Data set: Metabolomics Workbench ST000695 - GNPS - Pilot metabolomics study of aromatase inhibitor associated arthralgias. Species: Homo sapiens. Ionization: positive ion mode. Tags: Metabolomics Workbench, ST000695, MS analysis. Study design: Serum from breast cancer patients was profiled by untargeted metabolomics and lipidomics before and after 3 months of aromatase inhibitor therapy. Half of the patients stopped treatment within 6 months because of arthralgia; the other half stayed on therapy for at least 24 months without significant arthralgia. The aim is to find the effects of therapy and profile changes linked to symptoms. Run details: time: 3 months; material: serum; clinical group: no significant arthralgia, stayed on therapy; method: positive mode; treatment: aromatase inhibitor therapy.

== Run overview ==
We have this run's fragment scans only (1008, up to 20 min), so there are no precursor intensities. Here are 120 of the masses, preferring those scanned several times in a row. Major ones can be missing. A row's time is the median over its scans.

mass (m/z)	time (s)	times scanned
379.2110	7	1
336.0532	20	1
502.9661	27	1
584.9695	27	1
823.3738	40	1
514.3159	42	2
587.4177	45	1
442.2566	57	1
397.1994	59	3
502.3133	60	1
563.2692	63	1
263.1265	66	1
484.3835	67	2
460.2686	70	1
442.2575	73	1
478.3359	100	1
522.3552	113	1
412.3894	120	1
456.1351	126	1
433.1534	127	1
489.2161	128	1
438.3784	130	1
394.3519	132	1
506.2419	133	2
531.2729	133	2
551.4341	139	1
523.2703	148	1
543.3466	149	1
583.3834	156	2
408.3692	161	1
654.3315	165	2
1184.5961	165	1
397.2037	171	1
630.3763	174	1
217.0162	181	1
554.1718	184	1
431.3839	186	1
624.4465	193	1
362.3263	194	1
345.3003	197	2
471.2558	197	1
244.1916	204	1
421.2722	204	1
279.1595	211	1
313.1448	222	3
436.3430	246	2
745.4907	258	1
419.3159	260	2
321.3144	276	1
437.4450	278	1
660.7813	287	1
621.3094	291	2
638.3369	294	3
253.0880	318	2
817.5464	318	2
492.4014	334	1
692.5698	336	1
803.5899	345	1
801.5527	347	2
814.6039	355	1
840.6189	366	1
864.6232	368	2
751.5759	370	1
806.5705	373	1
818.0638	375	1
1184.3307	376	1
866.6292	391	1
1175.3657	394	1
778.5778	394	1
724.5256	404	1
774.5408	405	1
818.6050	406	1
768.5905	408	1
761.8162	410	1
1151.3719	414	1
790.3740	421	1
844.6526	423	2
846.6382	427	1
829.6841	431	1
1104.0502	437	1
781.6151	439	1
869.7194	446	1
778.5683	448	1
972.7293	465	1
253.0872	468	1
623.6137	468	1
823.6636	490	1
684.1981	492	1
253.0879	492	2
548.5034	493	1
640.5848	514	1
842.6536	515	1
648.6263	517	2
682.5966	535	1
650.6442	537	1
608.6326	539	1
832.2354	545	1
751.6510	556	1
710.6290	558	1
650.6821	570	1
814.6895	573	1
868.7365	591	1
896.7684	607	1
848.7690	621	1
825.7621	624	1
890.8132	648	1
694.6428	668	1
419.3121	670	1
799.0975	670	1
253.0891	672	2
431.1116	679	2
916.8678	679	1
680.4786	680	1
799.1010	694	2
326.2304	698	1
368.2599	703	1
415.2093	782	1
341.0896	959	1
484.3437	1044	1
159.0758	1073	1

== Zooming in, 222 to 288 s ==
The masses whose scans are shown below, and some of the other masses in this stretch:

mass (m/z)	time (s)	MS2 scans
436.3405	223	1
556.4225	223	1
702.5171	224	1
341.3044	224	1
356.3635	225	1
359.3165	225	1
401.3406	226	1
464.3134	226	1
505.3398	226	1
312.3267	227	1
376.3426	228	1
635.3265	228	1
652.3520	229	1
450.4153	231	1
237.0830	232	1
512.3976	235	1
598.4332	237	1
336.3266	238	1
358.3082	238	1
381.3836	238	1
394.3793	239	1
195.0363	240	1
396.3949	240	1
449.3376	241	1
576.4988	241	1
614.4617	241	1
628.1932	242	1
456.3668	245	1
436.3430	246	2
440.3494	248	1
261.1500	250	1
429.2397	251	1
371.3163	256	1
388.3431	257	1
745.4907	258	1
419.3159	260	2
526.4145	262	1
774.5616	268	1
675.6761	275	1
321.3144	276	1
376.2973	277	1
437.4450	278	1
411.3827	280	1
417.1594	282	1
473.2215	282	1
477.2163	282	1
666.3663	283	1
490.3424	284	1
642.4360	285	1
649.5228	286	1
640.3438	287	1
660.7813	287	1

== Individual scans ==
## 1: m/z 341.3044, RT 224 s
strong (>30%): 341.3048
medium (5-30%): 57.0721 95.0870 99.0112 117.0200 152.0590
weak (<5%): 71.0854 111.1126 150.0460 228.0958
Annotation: Ion C21H41O3+, likely [M+H]+ of C21H40O3; structure open.

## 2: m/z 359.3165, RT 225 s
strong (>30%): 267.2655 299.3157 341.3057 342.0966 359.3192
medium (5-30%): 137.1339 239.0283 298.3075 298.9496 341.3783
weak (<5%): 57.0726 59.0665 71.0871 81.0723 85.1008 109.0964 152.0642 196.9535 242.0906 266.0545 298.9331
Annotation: Tentative composition C21H43O4+. A better scan would help confirm this.

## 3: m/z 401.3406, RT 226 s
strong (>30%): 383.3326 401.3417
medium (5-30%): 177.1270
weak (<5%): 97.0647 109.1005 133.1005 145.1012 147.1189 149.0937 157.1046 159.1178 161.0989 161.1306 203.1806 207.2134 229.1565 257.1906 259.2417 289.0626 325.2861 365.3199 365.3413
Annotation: Ion formula C27H45O2+; adduct and structure open. Estimated probability 1.00. Class: Steroids and steroid derivatives.
Peak assignments:
97.0647 C6H9O+
109.1005 C8H13+
133.1005 C10H13+
145.1012 C11H13+
159.1178 C12H15+
177.1270 C12H17O+
257.1906 C18H25O+ (loss of C9H20O)
259.2417 C19H31+ (loss of C8H14O2)
365.3199 C27H41+ (loss of 2 H2O)
383.3326 C27H43O+ (loss of H2O)
401.3417 precursor

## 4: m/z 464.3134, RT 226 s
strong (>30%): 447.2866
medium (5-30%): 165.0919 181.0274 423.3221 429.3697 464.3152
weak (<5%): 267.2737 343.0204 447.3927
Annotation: Neutral losses: NH3 to 447.2866. Tentative formulas, best first: C23H47NO6P+ 0.70; C25H42N3O5+ 0.12. Under C23H47NO6P+: fragment formulas: 447.2866 C23H44O6P+, 165.0919 C10H13O2+.

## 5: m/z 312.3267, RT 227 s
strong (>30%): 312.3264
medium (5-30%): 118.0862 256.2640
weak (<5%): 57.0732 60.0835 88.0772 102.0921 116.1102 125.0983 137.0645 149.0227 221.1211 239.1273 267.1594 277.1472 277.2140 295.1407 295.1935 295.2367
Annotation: Tentative composition C20H42NO+. The call may need more than this one scan. Estimated probability 0.58.
Peak assignments:
256.2640 C16H34NO+ (loss of C4H8)
312.3264 precursor
Possible structures for C20H41NO [M+H]+ (probability):
Icosanamide, CCCCCCCCCCCCCCCCCCCC(N)=O, p=25%
other, p=75%

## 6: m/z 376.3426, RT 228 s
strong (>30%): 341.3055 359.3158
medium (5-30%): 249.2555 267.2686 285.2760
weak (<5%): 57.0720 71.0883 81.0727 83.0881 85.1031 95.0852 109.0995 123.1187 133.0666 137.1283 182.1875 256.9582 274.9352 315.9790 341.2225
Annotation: Tentative composition C21H46NO4+. This ion alone may not settle the call. Estimated probability 0.88.
Peak assignments:
267.2686 C18H35O+
341.3055 C21H41O3+ (loss of H2O + NH3)
359.3158 C21H43O4+ (loss of NH3)

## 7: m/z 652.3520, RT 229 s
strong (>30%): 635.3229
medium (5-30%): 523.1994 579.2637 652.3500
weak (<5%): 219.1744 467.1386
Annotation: Tentative composition C34H56NO7P2+. Estimated probability 0.57.
Peak assignments:
467.1386 C22H29O7P2+ (loss of C12H27N)
523.1994 C26H37O7P2+ (loss of C8H19N)
579.2637 C30H45O7P2+ (loss of C4H11N)
635.3229 C34H53O7P2+ (loss of NH3)
652.3500 precursor

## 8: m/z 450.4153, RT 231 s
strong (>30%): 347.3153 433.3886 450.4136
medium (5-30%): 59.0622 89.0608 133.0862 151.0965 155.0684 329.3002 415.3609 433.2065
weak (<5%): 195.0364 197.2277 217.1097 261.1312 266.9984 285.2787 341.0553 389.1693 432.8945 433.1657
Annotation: Ion C25H56NO5+, likely [M+NH4]+ of C25H52O5; structure open. Estimated probability 0.79.
Peak assignments:
151.0965 C6H15O4+
347.3153 C20H43O4+ (loss of C5H13NO)
433.3886 C25H53O5+ (loss of NH3)
450.4136 precursor

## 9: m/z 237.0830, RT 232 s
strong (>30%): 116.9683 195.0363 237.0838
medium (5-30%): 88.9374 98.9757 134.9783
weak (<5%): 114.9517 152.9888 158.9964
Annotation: Reads as inorganic or metal-containing ion. Estimated probability 0.93.

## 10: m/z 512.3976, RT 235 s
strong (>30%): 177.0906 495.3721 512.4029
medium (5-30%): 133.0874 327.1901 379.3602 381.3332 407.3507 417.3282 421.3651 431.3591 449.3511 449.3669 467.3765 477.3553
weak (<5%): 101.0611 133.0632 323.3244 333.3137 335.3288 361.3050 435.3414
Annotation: Neutral losses: NH3 to 495.3721, CH3NO to 467.3765. Small ions: 101.0611 C5H9O2+.

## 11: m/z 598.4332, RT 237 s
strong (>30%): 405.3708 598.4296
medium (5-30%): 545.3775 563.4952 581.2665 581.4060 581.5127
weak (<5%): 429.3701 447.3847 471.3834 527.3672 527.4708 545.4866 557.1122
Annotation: Ion C33H60NO8+, likely [M+NH4]+ of C33H56O8; structure open. Estimated probability 0.94.
Peak assignments:
405.3708 C27H49O2+ (loss of C6H11NO6)
429.3701 C29H49O2+ (loss of C4H11NO6)
581.4060 C33H57O8+ (loss of NH3)
598.4296 precursor
Possible structures for C33H56O8 [M+NH4]+ (probability):
CCCCCCCCCCCCCCCCCCCCCc1cc(O)cc(OC2OC(C(=O)O)C(O)C(O)C2O)c1 (in silico), p=21%
other, p=79%

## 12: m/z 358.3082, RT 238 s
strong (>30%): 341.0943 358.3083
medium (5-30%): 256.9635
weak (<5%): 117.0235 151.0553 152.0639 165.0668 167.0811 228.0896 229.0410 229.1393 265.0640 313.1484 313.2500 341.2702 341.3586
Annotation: Tentative composition C22H41NNaO+. This ion alone may not settle the call. Much of the strong signal is not assigned to this ion.

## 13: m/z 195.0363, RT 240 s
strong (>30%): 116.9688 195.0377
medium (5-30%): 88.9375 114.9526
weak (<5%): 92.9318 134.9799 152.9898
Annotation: Reads as inorganic or metal-containing ion. Estimated probability 0.80.

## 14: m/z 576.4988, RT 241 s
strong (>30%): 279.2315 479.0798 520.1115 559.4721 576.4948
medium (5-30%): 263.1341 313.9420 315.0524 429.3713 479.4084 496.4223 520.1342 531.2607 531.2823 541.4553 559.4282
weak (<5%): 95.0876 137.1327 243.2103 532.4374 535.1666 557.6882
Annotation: Ion C36H66NO4+, likely [M+NH4]+ of C36H62O4; structure open. A better scan would help confirm this. Estimated probability 0.91.
Peak assignments:
137.1327 C10H17+
243.2103 C18H27+
279.2315 C18H31O2+
429.3713 C29H49O2+ (loss of C7H17NO2)
479.4084 C30H55O4+ (loss of C6H11N)
532.4374 C33H58NO4+ (loss of C3H8)
559.4721 C36H63O4+ (loss of NH3)
576.4948 precursor

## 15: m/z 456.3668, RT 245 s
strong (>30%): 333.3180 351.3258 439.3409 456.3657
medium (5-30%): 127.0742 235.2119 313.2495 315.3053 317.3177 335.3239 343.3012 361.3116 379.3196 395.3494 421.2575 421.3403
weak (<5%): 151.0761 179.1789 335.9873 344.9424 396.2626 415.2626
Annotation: Ion C26H50NO5+, likely [M+NH4]+ of C26H46O5; structure open. Estimated probability 0.95.
Peak assignments:
151.0761 C9H11O2+
315.3053 C23H39+
333.3180 C23H41O+ (loss of C3H9NO4)
343.3012 C24H39O+
351.3258 C23H43O2+ (loss of C3H7NO3)
361.3116 C24H41O2+
379.3196 C24H43O3+ (loss of C2H7NO2)
439.3409 C26H47O5+ (loss of NH3)
456.3657 precursor
Possible structures for C26H46O5 [M+NH4]+ (probability):
CCCCCCCCCCCCCCCCCC=C1CC(CO)(COC(C)=O)OC1=O, p=46%
other, p=54%

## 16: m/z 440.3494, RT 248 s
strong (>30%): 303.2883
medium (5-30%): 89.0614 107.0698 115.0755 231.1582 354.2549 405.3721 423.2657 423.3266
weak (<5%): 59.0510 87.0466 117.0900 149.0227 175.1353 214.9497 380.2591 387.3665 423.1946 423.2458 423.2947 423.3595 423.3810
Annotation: Neutral losses: NH3 to 423.3266. Small ions: 107.0698 C4H11O3+.

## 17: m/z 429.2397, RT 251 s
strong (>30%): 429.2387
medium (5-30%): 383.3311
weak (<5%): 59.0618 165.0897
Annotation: Tentative composition C24H38KO4+. This ion alone may not settle the call.

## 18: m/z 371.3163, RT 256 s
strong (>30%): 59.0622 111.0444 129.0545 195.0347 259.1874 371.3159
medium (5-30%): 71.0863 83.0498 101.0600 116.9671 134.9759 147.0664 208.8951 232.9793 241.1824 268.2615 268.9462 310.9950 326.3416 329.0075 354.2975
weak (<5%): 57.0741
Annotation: [M+H]+ of C22H42O4, probably Di(2-ethylhexyl) adipate, CCCCC(CC)COC(=O)CCCCC(=O)OCC(CC)CCCC.

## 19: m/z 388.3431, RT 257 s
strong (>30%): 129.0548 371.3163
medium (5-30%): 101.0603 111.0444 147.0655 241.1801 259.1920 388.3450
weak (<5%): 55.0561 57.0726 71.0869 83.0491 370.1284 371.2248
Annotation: Appears at about the same time as scan 18, and together they fit one molecule, C22H42O4, as [M+H]+ there and [M+NH4]+ here. [M+NH4]+ of C22H42O4, probably Di(2-ethylhexyl) adipate, CCCCC(CC)COC(=O)CCCCC(=O)OCC(CC)CCCC. Estimated probability 0.85.
Peak assignments:
101.0603 C5H9O2+
111.0444 C6H7O2+
129.0548 C6H9O3+
147.0655 C6H11O4+
259.1920 C14H27O4+ from *OC(=O)CCCCC(=O)OCC(CC)CCCC
371.3163 C22H43O4+ (loss of NH3)
388.3450 precursor
Possible structures for C22H42O4 [M+NH4]+ (probability):
Di(2-ethylhexyl) adipate, CCCCC(CC)COC(=O)CCCCC(=O)OCC(CC)CCCC, p=85%
Dioctyl adipate, CCCCCCCCOC(=O)CCCCC(=O)OCCCCCCCC, p=7%
other, p=8%

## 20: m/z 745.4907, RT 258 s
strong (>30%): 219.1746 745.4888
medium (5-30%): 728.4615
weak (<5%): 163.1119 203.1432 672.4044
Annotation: [M+NH4]+ of C44H61N3O6; best candidate, uncertain: CC(C)(C)c1cc(Cn2c(=O)n(Cc3cc(C(C)(C)C)c(O)c(C(C)(C)C)c3)c(=O)n(Cc3cc(C(C)(C)C)c(O)c(C(C)(C)C)c3)c2=O)ccc1O. Estimated probability 0.67.
Peak assignments:
219.1746 C15H23O+
728.4615 C44H62N3O6+ (loss of NH3)
745.4888 precursor
Possible structures for C44H61N3O6 [M+NH4]+ (probability):
CC(C)(C)c1cc(Cn2c(=O)n(Cc3cc(C(C)(C)C)c(O)c(C(C)(C)C)c3)c(=O)n(Cc3cc(C(C)(C)C)c(O)c(C(C)(C)C)c3)c2=O)ccc1O, p=67%
other, p=33%

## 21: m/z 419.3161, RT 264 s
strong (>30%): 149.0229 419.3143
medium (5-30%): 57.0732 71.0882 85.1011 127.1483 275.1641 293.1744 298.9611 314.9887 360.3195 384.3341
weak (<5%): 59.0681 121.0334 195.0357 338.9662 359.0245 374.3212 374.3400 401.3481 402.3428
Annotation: Ion C26H43O4+, likely [M+H]+ of C26H42O4; structure open. Estimated probability 0.85. Class: Benzene and substituted derivatives. A better scan would help confirm this.
Peak assignments:
85.1011 C6H13+
127.1483 C9H19+
149.0229 C8H5O3+
275.1641 C17H23O3+ (loss of C9H20O)
293.1744 C17H25O4+ (loss of C9H18)
419.3143 precursor
Possible structures for C26H42O4 [M+H]+ (probability):
Diisononyl phthalate, CC(C)CCCCCCOC(=O)c1ccccc1C(=O)OCCCCCCC(C)C, p=9%
Bis(3,5,5-trimethylhexyl) phthalate, CC(CCOC(=O)c1ccccc1C(=O)OCCC(C)CC(C)(C)C)CC(C)(C)C, p=6%
bis(4,6-dimethylheptyl) benzene-1,2-dicarboxylate, CC(C)CC(C)CCCOC(=O)c1ccccc1C(=O)OCCCC(C)CC(C)C, p=5%
bis(4,5,5-trimethylhexyl) benzene-1,2-dicarboxylate, CC(CCCOC(=O)c1ccccc1C(=O)OCCCC(C)C(C)(C)C)C(C)(C)C, p=4%
other, p=76%

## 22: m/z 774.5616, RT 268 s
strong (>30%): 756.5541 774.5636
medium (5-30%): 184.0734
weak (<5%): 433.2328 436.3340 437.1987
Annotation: Tentatively the lipid PC 34:2;O (C42H80NO9P, [M+H]+). A better scan would help confirm this. Estimated probability 0.70.
Peak assignments:
184.0734 C5H15NO4P+
756.5541 C42H79NO8P+ (loss of H2O)
774.5636 precursor

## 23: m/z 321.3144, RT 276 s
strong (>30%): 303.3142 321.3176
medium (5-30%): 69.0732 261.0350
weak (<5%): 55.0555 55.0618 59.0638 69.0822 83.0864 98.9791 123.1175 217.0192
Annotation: Ion formula C22H41O+; adduct and structure open. A better scan would help confirm this.

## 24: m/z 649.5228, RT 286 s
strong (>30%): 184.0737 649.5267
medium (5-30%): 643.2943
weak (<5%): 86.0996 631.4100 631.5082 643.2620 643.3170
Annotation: sphingomyelin; SM 30:0;O2; C35H73N2O6P; [M+H]+.
Peak assignments:
184.0737 C5H15NO4P+
649.5267 precursor

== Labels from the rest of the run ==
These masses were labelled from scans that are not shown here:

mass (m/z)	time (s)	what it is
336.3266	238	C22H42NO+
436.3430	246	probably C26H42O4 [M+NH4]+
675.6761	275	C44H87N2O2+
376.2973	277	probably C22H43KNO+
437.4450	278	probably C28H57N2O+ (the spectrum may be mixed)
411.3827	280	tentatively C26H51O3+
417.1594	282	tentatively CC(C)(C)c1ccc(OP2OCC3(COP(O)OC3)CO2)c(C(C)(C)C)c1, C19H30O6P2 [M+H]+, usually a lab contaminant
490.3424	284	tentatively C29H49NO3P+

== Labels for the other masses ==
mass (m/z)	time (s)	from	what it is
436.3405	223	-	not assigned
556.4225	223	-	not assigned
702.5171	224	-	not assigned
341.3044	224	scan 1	probably C21H40O3 [M+H]+
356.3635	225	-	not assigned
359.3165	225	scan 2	tentatively C21H43O4+
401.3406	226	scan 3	C27H45O2+
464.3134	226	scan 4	not assigned
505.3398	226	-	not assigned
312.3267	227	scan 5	tentatively C20H42NO+
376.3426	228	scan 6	tentatively C21H46NO4+
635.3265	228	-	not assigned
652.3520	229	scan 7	tentatively C34H56NO7P2+
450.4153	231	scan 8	probably C25H52O5 [M+NH4]+
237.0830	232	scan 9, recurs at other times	probably an inorganic or metal-containing ion (perhaps background, or a peak's tail)
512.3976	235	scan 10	not assigned
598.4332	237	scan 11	probably C33H56O8 [M+NH4]+
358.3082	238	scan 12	tentatively C22H41NNaO+ (the spectrum may be mixed)
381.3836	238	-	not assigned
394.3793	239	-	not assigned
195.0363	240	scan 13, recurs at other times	probably an inorganic or metal-containing ion (perhaps background, or a peak's tail)
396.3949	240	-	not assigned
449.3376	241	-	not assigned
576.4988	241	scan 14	probably C36H62O4 [M+NH4]+
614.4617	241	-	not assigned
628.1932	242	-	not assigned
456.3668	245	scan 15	probably C26H46O5 [M+NH4]+
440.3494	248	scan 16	not assigned
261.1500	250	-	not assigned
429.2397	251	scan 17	tentatively C24H38KO4+
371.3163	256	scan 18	likely Di(2-ethylhexyl) adipate, C22H42O4 [M+H]+, usually a lab contaminant
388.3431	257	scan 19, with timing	probably [M+NH4]+ of the molecule that gives 371.3163 (likely Di(2-ethylhexyl) adipate), usually a lab contaminant
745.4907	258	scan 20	tentatively CC(C)(C)c1cc(Cn2c(=O)n(Cc3cc(C(C)(C)C)c(O)c(C(C)(C)C)c3)c(=O)n(Cc3cc(C(C)(C)C)c(O)c(C(C)(C)C)c3)c2=O)ccc1O, C44H61N3O6 [M+NH4]+, usually a lab contaminant
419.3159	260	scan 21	probably C26H42O4 [M+H]+
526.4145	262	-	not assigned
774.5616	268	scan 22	tentatively PC 34:2;O, C42H80NO9P [M+H]+
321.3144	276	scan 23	probably C22H41O+
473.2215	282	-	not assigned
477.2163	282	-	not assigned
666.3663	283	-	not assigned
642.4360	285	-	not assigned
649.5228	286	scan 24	SM 30:0;O2, C35H73N2O6P [M+H]+
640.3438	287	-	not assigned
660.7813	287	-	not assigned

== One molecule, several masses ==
- At 256 s, 2 masses probably come from one molecule, likely Di(2-ethylhexyl) adipate (C22H42O4), usually a lab contaminant: 371.3163 [M+H]+ and 388.3431 [M+NH4]+.